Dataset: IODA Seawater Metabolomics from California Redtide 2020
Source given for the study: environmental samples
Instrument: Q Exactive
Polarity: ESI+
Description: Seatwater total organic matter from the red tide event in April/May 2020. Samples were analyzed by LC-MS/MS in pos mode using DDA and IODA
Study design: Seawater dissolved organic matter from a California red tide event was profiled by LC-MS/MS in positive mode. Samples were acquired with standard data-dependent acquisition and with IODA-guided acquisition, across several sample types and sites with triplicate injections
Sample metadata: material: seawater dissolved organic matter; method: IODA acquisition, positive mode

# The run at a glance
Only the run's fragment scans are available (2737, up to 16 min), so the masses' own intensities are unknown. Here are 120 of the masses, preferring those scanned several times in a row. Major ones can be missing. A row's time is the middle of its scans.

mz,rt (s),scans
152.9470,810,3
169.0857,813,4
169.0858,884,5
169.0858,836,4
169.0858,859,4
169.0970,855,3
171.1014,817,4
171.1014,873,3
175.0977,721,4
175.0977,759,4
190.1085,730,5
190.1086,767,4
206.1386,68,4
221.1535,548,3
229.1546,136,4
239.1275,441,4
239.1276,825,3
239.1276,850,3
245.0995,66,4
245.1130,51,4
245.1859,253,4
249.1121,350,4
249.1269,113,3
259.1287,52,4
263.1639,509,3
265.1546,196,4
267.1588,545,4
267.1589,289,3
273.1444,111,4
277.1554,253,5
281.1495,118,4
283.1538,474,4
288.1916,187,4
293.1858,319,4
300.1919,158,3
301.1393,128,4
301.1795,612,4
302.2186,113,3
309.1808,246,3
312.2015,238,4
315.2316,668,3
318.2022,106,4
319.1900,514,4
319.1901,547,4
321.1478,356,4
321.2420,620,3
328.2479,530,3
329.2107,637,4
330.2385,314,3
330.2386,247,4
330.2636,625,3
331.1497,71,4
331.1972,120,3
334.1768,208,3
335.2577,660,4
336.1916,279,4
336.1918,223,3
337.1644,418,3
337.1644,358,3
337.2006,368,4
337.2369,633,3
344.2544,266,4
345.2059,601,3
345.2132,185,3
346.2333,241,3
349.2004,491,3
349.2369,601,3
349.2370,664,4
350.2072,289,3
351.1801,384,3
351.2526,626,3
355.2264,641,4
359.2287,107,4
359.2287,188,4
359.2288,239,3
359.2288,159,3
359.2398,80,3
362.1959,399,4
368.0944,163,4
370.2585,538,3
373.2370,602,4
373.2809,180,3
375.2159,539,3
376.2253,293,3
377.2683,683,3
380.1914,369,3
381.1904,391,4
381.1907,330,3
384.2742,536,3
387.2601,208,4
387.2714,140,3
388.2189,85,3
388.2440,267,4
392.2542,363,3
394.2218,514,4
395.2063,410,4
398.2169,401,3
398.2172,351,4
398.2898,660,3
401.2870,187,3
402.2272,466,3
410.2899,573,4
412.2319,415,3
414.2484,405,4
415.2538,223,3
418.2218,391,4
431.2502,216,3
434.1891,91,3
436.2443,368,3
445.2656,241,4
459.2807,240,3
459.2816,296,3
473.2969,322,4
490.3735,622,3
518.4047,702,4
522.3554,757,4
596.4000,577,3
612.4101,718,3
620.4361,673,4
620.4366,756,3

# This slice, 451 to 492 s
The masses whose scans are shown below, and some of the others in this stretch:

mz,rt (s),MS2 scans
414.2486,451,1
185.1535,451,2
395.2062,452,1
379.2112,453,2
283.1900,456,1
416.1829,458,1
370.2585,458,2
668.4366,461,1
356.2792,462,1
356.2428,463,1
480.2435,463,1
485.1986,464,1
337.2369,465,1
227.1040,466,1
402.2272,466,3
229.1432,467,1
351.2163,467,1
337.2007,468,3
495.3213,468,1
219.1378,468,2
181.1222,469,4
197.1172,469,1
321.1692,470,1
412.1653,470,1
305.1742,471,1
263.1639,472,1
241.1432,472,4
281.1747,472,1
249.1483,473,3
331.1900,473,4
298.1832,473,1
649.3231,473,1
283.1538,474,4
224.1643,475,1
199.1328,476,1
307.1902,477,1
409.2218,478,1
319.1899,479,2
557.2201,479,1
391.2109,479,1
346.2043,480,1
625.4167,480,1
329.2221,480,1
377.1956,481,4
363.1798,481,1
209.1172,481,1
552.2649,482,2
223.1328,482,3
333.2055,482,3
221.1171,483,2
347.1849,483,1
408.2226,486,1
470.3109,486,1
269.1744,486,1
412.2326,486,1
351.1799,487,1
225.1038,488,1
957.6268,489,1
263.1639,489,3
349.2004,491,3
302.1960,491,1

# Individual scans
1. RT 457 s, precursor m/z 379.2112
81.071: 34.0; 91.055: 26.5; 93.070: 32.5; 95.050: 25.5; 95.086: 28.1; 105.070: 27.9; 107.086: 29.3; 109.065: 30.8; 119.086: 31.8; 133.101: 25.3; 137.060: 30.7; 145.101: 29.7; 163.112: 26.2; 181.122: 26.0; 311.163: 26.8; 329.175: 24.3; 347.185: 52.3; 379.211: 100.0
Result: Losses from the precursor: CH4O to 347.185. Peaks explained: 347.185 C20H27O5+, 81.071 C6H9+. C21H31O6+; most likely C21H30O6 as [M+H]+. No structure assigned.

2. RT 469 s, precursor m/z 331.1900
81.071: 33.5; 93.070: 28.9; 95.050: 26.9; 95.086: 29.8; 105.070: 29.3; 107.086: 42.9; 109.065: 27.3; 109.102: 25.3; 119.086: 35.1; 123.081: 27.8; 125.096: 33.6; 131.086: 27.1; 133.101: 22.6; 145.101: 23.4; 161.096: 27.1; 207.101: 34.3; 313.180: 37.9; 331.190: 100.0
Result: Assigned ions: 313.180 C20H25O3+, 207.101 C12H15O3+, 125.096 C8H13O+, 119.086 C9H11+, 107.086 C8H11+, 81.071 C6H9+. Ion formula C20H27O4+; adduct and structure open.

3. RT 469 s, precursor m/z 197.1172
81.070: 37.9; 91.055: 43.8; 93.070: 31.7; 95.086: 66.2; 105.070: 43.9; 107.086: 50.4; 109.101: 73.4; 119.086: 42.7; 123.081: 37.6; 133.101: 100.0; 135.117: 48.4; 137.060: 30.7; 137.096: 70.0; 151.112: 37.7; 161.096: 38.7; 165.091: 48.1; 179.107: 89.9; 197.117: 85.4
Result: Fragments: 179.107 C11H15O2+, 137.096 C9H13O+, 109.101 C8H13+. C11H17O3+; most likely C11H16O3 as [M+H]+. No structure assigned.

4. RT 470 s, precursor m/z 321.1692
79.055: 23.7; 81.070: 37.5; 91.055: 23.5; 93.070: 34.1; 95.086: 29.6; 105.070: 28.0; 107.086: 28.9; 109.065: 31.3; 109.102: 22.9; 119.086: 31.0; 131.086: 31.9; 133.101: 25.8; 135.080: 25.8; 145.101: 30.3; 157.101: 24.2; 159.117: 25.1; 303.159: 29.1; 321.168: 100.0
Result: Assigned product ions: 109.065 C7H9O+, 93.070 C7H9+, 81.070 C6H9+. Ion formula C18H25O5+; adduct and structure open.

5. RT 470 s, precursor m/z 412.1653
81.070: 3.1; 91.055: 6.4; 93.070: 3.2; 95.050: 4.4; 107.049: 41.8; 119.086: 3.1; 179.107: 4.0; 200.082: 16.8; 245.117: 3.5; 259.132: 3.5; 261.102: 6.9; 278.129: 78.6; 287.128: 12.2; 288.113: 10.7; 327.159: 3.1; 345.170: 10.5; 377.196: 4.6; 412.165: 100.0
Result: Assigned product ions: 278.129 C17H16N3O+, 107.049 C7H7O+. C25H21N3O3, [M+H]+: Coelenteramide or an isomer (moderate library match). c1cc(O)ccc1-c1cnc(N=C(O)Cc2ccc(O)cc2)c(Cc2ccccc2)n1

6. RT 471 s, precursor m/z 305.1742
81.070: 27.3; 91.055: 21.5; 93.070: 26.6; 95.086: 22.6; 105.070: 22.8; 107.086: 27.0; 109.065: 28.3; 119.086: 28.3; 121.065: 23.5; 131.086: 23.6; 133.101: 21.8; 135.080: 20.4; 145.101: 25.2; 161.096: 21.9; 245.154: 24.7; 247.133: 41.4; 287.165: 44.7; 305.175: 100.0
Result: Ion formula C18H25O4+; adduct and structure open.

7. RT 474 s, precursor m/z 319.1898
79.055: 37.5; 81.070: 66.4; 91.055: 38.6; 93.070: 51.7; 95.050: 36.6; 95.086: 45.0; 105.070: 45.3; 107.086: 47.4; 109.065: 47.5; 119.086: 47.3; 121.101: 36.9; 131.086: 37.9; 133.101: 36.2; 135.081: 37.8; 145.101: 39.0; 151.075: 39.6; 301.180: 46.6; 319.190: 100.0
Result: Assigned ions: 93.070 C7H9+, 81.070 C6H9+. Ion formula C19H27O4+; adduct and structure open.

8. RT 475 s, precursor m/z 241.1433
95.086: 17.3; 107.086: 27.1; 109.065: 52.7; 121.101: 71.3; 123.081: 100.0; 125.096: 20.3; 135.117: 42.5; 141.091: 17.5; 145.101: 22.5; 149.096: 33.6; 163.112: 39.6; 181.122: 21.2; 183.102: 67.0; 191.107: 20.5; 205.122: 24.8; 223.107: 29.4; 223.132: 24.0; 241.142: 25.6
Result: Fragments: 183.102 C10H15O3+, 109.065 C7H9O+. Ion formula C13H21O4+; adduct and structure open.

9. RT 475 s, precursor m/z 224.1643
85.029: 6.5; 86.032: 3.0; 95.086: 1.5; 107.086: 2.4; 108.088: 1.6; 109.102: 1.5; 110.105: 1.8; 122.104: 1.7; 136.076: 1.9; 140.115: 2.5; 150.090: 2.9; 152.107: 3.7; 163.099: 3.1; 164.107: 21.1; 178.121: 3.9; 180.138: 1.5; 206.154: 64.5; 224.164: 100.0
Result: Assigned ions: 206.154 C13H20NO+, 164.107 C10H14NO+, 85.029 C4H5O2+. Ion formula C13H22NO2+; adduct and structure open.

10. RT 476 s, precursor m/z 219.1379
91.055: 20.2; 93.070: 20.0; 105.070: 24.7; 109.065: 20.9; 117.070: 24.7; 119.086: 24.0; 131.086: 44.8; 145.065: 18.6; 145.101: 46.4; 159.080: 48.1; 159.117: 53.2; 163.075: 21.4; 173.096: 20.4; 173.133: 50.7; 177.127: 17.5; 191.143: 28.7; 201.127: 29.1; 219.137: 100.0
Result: Peaks explained: 173.133 C13H17+, 159.117 C12H15+, 159.080 C11H11O+. Ion formula C14H19O2+; adduct and structure open.

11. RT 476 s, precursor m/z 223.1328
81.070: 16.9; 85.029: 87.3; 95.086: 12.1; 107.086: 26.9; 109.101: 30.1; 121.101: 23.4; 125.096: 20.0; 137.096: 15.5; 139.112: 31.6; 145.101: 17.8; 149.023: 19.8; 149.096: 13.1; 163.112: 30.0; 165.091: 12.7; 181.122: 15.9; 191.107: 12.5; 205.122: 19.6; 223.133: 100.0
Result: Peaks explained: 163.112 C11H15O+, 139.112 C9H15O+, 109.101 C8H13+, 85.029 C4H5O2+. Ion formula C13H19O3+; adduct and structure open.

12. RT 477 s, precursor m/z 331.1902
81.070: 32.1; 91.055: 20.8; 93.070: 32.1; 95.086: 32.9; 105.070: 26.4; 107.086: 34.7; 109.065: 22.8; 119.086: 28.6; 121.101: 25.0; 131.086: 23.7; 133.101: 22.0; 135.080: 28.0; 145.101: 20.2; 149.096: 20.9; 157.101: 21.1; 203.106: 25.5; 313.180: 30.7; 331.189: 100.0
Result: Assigned product ions: 107.086 C8H11+, 95.086 C7H11+. Ion formula C20H27O4+; adduct and structure open.

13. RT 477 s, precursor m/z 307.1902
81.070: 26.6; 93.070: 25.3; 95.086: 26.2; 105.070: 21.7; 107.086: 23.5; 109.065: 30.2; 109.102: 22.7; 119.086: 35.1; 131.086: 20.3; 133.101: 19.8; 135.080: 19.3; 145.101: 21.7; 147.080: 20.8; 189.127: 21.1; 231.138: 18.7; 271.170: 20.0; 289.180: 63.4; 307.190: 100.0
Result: Assigned ions: 289.180 C18H25O3+, 119.086 C9H11+, 109.065 C7H9O+, 81.070 C6H9+. Ion formula C18H27O4+; adduct and structure open.

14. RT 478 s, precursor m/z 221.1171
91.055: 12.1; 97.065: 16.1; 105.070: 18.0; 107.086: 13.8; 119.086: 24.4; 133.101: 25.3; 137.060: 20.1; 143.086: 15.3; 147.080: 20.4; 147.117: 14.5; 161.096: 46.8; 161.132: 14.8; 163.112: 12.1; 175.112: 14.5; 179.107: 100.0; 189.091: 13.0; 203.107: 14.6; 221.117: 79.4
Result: Peaks explained: 179.107 C11H15O2+, 161.096 C11H13O+, 147.080 C10H11O+, 119.086 C9H11+. C13H17O3+; most likely C13H16O3 as [M+H]+. No structure assigned.
Structure candidates for C13H16O3 [M+H]+, most likely first: CC(=O)C=CC12OC1(C)C=CC(=O)C2(C)C (18%) | other (82%)

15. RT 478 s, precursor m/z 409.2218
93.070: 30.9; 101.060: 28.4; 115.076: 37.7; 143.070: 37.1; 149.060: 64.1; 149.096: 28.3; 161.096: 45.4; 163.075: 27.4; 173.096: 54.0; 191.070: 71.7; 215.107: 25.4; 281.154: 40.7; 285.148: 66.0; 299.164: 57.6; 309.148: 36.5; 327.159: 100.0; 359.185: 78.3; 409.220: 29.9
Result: Fragment formulas: 359.185 C21H27O5+, 327.159 C20H23O4+, 299.164 C19H23O3+, 191.070 C11H11O3+, 173.096 C12H13O+, 149.060 C9H9O2+. C22H33O7+; most likely C22H32O7 as [M+H]+. No structure assigned.

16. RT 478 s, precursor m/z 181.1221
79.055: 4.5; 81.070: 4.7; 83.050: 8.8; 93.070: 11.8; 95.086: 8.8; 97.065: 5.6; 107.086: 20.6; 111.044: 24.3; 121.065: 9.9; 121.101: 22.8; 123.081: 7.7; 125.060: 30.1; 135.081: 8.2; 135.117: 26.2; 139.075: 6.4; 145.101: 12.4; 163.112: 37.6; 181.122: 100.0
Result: Assigned product ions: 163.112 C11H15O+, 135.117 C10H15+, 125.060 C7H9O2+, 111.044 C6H7O2+, 107.086 C8H11+, 93.070 C7H9+. Ion formula C11H17O2+; adduct and structure open.

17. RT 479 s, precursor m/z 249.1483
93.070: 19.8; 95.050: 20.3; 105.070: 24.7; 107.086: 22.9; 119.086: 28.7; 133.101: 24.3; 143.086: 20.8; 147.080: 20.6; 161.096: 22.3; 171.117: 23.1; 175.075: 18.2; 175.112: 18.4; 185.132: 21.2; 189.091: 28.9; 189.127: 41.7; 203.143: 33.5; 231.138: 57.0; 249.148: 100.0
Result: Assigned ions: 231.138 C15H19O2+, 203.143 C14H19O+, 189.127 C13H17O+, 189.091 C12H13O2+, 119.086 C9H11+, 105.070 C8H9+. Ion formula C15H21O3+; adduct and structure open.

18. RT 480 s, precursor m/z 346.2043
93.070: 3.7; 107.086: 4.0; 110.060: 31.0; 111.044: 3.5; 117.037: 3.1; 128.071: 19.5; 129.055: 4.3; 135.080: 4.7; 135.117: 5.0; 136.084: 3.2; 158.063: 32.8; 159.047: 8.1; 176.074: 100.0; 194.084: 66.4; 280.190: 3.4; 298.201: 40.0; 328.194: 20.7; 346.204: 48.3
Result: Fragment formulas: 328.194 C17H30NO3S+, 298.201 C16H28NO4+, 194.084 C7H16NO3S+, 176.074 C7H14NO2S+, 158.063 C7H12NOS+, 110.060 C6H8NO+. Tentative composition C17H32NO4S+.

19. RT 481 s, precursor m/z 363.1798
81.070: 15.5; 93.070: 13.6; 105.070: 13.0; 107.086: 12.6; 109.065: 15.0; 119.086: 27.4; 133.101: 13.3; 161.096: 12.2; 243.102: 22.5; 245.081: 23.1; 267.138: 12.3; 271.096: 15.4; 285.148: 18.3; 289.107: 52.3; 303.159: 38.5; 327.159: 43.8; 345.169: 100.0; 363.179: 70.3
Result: Peaks explained: 345.169 C20H25O5+, 327.159 C20H23O4+, 303.159 C18H23O4+, 289.107 C16H17O5+. C20H27O6+; most likely C20H26O6 as [M+H]+. No structure assigned.
Structure candidates for C20H26O6 [M+H]+, most likely first: Nodosin, C=C1C(=O)C23CC1CC(O)C2C12COC(O)C1C(C)(C)CCC2OC3=O (4%) | C=C(C)C1CC2OC(O)(C(C)CC(=O)C=C(C)CC3C=C2C(=O)O3)C1O (4%) | CC1COC2CC34C5CC(C(C)(C)C)C36CC(=O)OC6OC4(C(=O)O5)C12 (3%) | other (89%)

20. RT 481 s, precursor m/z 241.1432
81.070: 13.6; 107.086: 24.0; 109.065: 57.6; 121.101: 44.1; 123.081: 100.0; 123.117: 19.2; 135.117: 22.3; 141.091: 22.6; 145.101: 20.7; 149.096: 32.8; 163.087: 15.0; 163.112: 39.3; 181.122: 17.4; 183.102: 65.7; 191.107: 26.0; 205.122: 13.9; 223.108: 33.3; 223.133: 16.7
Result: Fragments: 183.102 C10H15O3+, 109.065 C7H9O+. Ion formula C13H21O4+; adduct and structure open.

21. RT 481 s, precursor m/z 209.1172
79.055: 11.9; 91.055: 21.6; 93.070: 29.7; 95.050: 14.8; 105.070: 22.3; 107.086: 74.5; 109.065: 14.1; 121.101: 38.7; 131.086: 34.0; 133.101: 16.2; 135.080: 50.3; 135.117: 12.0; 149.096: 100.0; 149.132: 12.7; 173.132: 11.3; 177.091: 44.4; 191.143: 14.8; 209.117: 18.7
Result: Assigned product ions: 149.096 C10H13O+, 107.086 C8H11+. Ion formula C12H17O3+; adduct and structure open.

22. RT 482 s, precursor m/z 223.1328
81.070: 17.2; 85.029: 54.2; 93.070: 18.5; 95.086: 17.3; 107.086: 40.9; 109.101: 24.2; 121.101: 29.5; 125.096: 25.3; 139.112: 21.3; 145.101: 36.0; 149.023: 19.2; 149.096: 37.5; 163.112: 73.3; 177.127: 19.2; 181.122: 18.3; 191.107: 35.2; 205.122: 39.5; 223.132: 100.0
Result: Ion formula C13H19O3+; adduct and structure open.

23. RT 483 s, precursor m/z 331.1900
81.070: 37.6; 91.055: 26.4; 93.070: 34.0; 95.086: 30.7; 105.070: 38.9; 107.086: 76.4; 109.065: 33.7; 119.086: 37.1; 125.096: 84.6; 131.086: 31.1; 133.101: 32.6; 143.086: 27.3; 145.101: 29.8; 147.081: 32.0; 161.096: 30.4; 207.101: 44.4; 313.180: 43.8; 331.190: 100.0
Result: Fragment formulas: 107.086 C8H11+, 105.070 C8H9+. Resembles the [M+H]+ spectrum of Canrenoic acid (CC12CCC(=O)C=C1C=CC1C2CCC2(C)C1CCC2(O)CCC(=O)O, m/z 359.2217); the precursor differs by -C2H4. Likely C20H26O4, observed as [M+H]+. The link is tentative.

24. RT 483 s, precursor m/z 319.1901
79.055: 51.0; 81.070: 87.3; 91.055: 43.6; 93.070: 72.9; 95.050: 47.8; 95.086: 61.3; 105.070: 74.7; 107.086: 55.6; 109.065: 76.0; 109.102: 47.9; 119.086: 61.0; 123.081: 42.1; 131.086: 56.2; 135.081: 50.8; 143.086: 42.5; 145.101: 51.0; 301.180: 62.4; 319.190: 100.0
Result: Assigned product ions: 301.180 C19H25O3+, 109.065 C7H9O+, 105.070 C8H9+, 95.086 C7H11+, 93.070 C7H9+, 81.070 C6H9+. C19H27O4+; most likely C19H26O4 as [M+H]+. No structure assigned.

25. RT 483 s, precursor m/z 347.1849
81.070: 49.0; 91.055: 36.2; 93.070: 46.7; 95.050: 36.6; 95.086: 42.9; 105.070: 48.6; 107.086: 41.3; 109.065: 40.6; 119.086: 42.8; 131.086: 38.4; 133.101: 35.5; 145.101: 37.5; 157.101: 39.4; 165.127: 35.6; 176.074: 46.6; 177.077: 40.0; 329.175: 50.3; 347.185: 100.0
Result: Fragments: 329.175 C20H25O4+, 81.070 C6H9+. Ion formula C20H27O5+; adduct and structure open.

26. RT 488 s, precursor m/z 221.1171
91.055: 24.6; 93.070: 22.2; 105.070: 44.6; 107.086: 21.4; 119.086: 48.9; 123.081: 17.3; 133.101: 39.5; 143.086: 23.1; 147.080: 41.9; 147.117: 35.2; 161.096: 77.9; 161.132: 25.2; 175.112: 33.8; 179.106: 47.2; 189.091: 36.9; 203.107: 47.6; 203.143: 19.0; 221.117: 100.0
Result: Assigned product ions: 161.096 C11H13O+, 119.086 C9H11+. C13H17O3+; most likely C13H16O3 as [M+H]+. No structure assigned.

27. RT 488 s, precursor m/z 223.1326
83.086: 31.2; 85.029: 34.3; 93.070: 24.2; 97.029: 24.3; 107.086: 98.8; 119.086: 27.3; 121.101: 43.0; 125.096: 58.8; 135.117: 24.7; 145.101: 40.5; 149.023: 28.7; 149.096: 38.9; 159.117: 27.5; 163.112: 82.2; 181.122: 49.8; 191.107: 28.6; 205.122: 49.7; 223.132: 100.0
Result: Peaks explained: 163.112 C11H15O+, 107.086 C8H11+. Ion formula C13H19O3+; adduct and structure open.

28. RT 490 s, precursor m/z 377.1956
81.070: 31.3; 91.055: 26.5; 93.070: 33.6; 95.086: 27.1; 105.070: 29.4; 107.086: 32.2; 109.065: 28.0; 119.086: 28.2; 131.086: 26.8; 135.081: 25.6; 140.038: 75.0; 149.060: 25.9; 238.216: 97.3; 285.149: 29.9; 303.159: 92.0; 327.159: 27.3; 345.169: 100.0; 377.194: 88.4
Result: Fragments: 345.169 C20H25O5+, 303.159 C18H23O4+, 107.086 C8H11+, 93.070 C7H9+. Ion formula C21H29O6+; adduct and structure open.

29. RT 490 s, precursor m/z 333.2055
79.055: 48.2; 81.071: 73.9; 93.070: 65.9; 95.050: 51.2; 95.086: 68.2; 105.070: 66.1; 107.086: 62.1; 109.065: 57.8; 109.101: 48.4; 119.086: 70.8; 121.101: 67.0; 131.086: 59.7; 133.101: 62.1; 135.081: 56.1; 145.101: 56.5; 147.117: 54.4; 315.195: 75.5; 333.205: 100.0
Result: Assigned ions: 315.195 C20H27O3+, 119.086 C9H11+, 105.070 C8H9+, 95.086 C7H11+, 93.070 C7H9+, 81.071 C6H9+. Ion formula C20H29O4+; adduct and structure open.

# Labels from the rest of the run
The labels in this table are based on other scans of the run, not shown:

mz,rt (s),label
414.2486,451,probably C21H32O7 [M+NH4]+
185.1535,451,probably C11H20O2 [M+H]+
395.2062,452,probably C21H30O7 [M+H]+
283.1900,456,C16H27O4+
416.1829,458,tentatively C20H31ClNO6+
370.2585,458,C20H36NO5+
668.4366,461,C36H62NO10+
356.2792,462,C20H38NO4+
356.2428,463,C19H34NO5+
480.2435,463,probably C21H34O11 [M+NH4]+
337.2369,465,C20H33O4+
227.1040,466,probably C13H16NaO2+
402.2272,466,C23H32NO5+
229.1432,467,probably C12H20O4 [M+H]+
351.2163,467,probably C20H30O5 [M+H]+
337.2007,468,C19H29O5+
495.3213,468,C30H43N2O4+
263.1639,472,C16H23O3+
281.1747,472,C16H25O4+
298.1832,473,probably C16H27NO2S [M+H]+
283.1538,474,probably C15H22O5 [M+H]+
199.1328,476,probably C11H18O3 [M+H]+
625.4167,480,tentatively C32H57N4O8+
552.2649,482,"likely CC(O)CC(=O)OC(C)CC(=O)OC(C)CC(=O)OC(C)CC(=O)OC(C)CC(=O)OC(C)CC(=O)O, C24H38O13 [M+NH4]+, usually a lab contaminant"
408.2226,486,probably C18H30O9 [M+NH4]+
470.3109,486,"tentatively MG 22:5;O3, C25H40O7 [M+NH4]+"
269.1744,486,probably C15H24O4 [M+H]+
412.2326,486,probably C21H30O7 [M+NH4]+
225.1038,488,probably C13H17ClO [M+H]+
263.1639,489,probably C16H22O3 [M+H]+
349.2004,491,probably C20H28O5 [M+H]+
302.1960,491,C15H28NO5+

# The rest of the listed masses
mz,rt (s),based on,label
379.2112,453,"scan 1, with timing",probably [M+H-H2O]+ of the molecule that gives 414.2486 (C21H32O7)
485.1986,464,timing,probably [M+Na]+ of the molecule that gives 480.2435 (C21H34O11)
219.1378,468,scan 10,C14H19O2+
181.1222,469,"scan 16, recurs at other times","C11H17O2+ (perhaps background, or a peak's tail)"
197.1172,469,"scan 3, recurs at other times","probably C11H16O3 [M+H]+ (perhaps background, or a peak's tail)"
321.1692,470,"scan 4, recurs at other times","C18H25O5+ (perhaps background, or a peak's tail)"
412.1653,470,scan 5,"tentatively Coelenteramide or an isomer, C25H21N3O3 [M+H]+"
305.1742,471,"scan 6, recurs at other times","C18H25O4+ (perhaps background, or a peak's tail)"
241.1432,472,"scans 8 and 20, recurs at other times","C13H21O4+ (perhaps background, or a peak's tail)"
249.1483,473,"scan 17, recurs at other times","C15H21O3+ (perhaps background, or a peak's tail)"
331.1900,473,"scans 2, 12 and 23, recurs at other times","probably C20H26O4 [M+H]+ (perhaps background, or a peak's tail)"
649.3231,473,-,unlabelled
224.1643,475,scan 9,C13H22NO2+
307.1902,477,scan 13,C18H27O4+
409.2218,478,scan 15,probably C22H32O7 [M+H]+
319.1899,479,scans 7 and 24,probably C19H26O4 [M+H]+
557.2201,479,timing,"probably [M+Na]+ of the molecule that gives 552.2649 (C24H38O13), usually a lab contaminant"
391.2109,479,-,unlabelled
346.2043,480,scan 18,tentatively C17H32NO4S+
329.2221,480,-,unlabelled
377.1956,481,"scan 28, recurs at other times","C21H29O6+ (perhaps background, or a peak's tail)"
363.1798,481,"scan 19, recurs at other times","probably C20H26O6 [M+H]+ (perhaps background, or a peak's tail)"
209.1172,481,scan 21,C12H17O3+
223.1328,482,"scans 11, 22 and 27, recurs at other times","C13H19O3+ (perhaps background, or a peak's tail)"
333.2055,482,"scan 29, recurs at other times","C20H29O4+ (perhaps background, or a peak's tail)"
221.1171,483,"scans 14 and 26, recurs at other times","probably C13H16O3 [M+H]+ (perhaps background, or a peak's tail)"
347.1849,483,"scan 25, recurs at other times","C20H27O5+ (perhaps background, or a peak's tail)"
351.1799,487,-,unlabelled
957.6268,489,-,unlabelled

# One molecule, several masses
- At 451 s, 2 masses probably come from one molecule, C21H32O7: 414.2486 [M+NH4]+ and 379.2112 [M+H-H2O]+.
- At 463 s, 2 masses probably come from one molecule, C21H34O11: 480.2435 [M+NH4]+ and 485.1986 [M+Na]+.
- At 482 s, 2 masses probably come from one molecule, likely CC(O)CC(=O)OC(C)CC(=O)OC(C)CC(=O)OC(C)CC(=O)OC(C)CC(=O)OC(C)CC(=O)O (C24H38O13), usually a lab contaminant: 552.2649 [M+NH4]+ and 557.2201 [M+Na]+.